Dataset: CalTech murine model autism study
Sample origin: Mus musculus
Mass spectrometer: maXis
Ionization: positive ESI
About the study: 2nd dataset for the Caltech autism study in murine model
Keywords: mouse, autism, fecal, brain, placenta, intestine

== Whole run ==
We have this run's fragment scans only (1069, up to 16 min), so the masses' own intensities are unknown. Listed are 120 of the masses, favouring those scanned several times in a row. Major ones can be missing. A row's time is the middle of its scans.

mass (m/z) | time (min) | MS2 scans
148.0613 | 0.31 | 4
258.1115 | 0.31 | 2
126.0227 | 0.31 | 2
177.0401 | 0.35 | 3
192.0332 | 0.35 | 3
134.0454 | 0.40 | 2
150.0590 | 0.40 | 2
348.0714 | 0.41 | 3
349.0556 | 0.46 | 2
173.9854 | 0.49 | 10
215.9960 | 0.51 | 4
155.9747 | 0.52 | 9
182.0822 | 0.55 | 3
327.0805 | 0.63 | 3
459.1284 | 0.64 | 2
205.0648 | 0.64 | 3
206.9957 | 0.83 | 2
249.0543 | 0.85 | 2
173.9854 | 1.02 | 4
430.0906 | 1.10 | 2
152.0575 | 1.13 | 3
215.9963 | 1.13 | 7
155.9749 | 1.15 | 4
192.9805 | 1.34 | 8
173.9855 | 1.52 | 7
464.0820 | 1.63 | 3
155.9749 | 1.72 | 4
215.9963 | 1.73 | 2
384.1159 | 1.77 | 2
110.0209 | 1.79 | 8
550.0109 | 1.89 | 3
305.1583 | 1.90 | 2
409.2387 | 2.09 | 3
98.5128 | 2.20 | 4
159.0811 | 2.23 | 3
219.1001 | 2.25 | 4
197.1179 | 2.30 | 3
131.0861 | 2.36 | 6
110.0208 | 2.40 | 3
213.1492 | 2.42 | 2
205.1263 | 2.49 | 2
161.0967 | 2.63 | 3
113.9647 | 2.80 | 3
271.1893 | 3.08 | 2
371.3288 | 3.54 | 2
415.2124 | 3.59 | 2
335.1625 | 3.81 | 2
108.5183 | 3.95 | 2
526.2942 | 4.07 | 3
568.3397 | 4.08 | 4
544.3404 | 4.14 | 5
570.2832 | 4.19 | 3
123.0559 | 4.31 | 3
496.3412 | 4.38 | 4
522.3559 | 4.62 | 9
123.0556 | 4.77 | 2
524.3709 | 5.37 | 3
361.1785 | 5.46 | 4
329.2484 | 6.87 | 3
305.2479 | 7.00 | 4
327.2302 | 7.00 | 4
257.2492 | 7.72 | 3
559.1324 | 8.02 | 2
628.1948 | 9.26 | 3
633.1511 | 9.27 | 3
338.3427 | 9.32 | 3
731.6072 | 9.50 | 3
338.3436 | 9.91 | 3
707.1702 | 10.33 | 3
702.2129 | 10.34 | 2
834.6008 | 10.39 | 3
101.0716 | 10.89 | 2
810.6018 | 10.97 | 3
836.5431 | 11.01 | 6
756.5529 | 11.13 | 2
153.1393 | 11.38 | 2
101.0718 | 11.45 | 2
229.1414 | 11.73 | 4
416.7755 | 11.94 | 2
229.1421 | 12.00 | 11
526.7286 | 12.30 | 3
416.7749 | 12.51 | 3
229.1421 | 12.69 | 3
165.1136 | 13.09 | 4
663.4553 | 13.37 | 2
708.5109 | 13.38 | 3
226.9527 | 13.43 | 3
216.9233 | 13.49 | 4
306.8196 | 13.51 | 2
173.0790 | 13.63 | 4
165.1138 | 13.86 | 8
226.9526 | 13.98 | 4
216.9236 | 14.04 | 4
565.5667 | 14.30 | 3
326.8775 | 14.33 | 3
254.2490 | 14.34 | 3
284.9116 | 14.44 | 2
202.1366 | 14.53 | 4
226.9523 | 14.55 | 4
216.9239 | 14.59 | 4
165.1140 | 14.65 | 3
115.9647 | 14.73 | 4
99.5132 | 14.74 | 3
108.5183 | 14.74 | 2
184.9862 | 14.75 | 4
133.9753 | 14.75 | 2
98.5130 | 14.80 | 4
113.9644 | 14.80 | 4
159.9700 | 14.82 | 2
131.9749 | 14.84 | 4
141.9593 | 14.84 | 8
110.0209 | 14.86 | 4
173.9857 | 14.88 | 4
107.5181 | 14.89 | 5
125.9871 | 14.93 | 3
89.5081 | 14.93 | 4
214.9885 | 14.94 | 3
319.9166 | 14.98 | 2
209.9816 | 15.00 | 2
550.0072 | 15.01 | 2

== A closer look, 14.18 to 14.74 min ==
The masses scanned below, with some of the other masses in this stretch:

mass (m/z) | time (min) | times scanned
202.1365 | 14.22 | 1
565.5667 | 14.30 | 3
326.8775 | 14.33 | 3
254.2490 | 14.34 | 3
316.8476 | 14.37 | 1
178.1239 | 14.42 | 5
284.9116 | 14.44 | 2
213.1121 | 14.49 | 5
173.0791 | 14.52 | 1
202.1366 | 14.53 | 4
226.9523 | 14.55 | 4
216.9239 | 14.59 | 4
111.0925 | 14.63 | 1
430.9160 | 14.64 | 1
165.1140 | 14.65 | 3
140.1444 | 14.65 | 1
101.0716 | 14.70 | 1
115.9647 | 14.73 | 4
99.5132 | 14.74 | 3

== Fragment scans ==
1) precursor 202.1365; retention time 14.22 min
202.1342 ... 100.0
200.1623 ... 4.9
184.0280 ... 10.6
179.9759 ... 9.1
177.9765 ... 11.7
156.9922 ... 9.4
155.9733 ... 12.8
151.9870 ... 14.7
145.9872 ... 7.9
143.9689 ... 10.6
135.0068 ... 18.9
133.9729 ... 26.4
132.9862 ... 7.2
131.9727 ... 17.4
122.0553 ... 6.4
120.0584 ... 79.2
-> Best ion formula, uncertain: C11H21ClN+. A better scan would help confirm this.

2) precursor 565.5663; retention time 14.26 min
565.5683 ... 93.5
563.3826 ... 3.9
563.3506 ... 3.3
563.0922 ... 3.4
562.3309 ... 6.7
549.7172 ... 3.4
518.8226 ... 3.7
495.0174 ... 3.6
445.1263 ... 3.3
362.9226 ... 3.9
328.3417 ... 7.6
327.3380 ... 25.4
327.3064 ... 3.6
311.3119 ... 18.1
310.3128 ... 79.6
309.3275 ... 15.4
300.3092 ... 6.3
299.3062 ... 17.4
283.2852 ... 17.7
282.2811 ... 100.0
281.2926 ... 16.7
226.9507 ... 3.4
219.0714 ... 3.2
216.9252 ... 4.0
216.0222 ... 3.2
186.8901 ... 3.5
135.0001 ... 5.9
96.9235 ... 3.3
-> Ion formula C36H73N2O2+; adduct and structure open. A better scan would help confirm this.

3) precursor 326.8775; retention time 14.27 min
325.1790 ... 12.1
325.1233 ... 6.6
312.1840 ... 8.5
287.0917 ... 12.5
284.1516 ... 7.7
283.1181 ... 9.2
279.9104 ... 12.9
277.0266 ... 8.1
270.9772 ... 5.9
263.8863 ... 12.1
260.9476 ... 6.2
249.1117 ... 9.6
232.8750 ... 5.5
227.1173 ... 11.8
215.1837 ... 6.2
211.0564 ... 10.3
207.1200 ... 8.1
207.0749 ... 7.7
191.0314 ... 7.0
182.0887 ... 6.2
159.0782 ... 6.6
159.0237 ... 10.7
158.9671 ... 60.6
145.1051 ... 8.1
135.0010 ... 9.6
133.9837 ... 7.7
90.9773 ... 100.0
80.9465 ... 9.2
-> Reads as inorganic or metal-containing ion. A better scan would help confirm this. Estimated probability 0.62.

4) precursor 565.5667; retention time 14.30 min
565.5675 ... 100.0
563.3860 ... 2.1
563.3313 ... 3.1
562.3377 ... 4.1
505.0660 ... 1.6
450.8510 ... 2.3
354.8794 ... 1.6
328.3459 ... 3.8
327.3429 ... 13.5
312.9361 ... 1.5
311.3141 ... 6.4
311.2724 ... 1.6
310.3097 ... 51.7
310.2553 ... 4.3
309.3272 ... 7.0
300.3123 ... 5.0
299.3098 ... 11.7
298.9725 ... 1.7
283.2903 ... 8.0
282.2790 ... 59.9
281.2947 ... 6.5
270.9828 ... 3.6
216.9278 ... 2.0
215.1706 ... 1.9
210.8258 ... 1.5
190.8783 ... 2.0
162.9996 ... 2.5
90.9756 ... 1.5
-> [M+H]+ of C36H72N2O2; probably N-[2-(hexadecanoylamino)ethyl]octadecanamide, CCCCCCCCCCCCCCCCCC(=O)NCCNC(=O)CCCCCCCCCCCCCCC or a near isomer. Estimated probability 0.74. Class: Fatty Acyls. A better scan would help confirm this.
Assigned peaks: 565.5675 C36H73N2O2+ (precursor); 310.3097 C20H40NO+; 309.3272 C20H41N2+; 282.2790 C18H36NO+; 281.2947 C18H37N2+

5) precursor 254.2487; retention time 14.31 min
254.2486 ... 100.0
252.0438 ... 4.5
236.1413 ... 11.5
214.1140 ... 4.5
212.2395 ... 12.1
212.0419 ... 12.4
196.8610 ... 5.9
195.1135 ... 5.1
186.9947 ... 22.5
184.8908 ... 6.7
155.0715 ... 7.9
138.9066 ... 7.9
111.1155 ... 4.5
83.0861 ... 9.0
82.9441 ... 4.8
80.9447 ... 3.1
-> Best ion formula, uncertain: C16H32NO+. A better scan would help confirm this.

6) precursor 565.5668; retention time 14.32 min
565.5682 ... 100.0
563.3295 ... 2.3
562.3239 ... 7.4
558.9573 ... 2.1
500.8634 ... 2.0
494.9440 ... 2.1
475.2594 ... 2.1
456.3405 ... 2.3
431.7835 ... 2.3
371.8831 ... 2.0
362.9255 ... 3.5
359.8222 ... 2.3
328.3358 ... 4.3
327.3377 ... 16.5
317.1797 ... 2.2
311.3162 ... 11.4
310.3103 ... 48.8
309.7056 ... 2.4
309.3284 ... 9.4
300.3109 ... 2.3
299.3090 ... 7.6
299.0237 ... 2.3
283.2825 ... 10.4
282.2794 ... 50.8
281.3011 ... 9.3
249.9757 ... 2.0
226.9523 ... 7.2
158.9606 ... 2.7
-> [M+H]+ of C36H72N2O2; a weak lead is N-[2-(hexadecanoylamino)ethyl]octadecanamide, CCCCCCCCCCCCCCCCCC(=O)NCCNC(=O)CCCCCCCCCCCCCCC or something close to it. A better scan would help confirm this. Estimated probability 0.69.
Assigned peaks: 565.5682 C36H73N2O2+ (precursor); 327.3377 C20H43N2O+; 310.3103 C20H40NO+; 309.3284 C20H41N2+; 282.2794 C18H36NO+

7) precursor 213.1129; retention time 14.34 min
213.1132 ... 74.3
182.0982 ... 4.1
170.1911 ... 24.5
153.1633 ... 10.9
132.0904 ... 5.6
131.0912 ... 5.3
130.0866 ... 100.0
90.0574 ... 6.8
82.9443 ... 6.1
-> No confident match or formula.

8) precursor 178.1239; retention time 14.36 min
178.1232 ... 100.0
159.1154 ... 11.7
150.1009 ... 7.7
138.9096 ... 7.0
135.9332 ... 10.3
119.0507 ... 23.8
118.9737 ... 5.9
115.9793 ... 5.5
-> Ion formula C11H16NO+; adduct and structure open. A better scan would help confirm this.

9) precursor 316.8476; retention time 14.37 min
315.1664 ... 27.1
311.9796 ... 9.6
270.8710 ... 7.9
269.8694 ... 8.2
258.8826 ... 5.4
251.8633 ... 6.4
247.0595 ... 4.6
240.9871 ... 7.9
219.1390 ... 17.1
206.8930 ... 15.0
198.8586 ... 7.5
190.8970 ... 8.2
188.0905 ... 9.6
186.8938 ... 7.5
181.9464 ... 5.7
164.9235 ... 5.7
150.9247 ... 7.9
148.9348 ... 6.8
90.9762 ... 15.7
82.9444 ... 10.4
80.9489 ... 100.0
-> Reads as inorganic or metal-containing ion. A better scan would help confirm this. Estimated probability 0.71.

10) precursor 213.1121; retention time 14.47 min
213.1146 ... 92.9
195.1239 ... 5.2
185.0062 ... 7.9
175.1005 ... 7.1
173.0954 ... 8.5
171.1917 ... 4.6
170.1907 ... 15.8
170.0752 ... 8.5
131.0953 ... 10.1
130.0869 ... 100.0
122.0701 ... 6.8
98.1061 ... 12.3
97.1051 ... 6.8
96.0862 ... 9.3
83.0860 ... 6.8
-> Unknown.

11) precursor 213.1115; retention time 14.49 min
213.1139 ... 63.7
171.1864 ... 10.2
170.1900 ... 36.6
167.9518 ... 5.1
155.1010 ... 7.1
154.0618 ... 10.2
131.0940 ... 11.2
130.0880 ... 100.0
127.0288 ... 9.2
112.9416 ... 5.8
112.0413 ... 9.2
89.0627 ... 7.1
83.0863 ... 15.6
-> Not annotated.

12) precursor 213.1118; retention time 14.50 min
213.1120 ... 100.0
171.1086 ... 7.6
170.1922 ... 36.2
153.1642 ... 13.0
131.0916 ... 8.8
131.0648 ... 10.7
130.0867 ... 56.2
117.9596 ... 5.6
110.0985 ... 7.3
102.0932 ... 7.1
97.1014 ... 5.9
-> No confident match or formula.

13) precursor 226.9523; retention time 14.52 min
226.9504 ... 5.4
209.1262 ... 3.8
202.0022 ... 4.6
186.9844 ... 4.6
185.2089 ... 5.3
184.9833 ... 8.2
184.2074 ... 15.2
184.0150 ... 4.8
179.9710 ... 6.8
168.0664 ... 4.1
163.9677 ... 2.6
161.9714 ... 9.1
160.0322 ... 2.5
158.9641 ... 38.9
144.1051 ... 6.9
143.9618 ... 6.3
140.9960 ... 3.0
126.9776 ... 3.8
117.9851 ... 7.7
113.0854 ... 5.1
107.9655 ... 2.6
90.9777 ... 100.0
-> Reads as salt cluster ion. Estimated probability 0.80.

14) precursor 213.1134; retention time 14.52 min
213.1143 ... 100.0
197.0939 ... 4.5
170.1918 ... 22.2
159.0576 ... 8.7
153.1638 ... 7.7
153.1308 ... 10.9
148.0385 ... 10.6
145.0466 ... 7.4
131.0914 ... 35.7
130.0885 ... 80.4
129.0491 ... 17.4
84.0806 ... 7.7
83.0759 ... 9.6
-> Not annotated.

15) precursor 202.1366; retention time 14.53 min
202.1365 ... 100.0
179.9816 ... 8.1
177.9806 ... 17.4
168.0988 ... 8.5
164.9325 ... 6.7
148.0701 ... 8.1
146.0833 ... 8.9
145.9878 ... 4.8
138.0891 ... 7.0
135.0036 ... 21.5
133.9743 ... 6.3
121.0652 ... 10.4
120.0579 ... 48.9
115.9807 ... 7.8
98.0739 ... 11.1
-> Ion formula C11H21ClN+; adduct and structure open. A better scan would help confirm this.

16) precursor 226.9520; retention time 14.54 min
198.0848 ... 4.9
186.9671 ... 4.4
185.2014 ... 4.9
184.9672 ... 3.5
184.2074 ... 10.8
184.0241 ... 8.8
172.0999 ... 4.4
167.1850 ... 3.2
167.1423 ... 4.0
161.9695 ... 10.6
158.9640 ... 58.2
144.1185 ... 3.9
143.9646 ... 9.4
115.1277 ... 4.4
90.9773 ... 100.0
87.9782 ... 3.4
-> Reads as salt cluster ion. Estimated probability 0.97.

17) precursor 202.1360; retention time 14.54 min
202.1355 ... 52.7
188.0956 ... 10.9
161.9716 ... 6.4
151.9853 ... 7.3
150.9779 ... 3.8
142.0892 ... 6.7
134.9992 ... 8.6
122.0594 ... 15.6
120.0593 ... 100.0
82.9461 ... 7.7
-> Ion formula C11H21ClN+; adduct and structure open. A better scan would help confirm this. Some main peaks are unassigned, so the spectrum may be mixed.

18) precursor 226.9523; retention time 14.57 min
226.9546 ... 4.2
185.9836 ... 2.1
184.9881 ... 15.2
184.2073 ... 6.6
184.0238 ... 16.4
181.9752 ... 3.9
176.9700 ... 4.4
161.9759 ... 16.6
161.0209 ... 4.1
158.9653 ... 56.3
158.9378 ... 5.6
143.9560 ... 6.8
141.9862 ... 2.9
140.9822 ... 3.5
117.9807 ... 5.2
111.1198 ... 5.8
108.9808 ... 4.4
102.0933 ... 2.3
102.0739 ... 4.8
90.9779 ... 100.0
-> Reads as salt cluster ion. Estimated probability 0.80.

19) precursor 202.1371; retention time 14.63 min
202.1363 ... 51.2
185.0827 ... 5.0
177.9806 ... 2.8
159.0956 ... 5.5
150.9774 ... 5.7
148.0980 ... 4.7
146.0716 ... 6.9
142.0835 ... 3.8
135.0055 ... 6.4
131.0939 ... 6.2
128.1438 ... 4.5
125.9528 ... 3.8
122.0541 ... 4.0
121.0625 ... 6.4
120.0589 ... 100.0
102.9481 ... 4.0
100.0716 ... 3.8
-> Best ion formula, uncertain: C11H21ClN+. A better scan would help confirm this.

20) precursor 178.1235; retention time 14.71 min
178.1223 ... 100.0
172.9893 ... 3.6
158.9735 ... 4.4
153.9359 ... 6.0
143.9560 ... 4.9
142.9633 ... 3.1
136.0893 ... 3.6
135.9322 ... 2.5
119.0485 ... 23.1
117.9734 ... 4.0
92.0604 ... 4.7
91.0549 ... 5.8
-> Best ion formula, uncertain: C11H16NO+.

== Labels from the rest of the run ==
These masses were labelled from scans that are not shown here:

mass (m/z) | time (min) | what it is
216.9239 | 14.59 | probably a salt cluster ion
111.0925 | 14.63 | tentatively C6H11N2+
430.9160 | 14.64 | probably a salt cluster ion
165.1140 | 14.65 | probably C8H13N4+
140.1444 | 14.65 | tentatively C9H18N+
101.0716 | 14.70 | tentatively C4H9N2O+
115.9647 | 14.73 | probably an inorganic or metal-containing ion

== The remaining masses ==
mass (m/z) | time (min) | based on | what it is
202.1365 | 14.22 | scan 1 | tentatively C11H21ClN+
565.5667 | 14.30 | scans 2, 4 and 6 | likely N-[2-(hexadecanoylamino)ethyl]octadecanamide or an isomer, C36H72N2O2 [M+H]+, usually a lab contaminant
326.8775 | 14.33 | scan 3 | probably an inorganic or metal-containing ion
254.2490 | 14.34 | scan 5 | tentatively C16H32NO+
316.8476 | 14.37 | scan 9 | probably an inorganic or metal-containing ion
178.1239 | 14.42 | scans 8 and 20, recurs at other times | probably C11H16NO+ (perhaps background, or a peak's tail)
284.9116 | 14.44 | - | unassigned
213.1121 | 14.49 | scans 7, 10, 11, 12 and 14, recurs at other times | unassigned (perhaps background, or a peak's tail)
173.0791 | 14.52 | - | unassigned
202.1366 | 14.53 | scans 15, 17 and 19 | probably C11H21ClN+
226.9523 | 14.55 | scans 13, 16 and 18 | probably a salt cluster ion
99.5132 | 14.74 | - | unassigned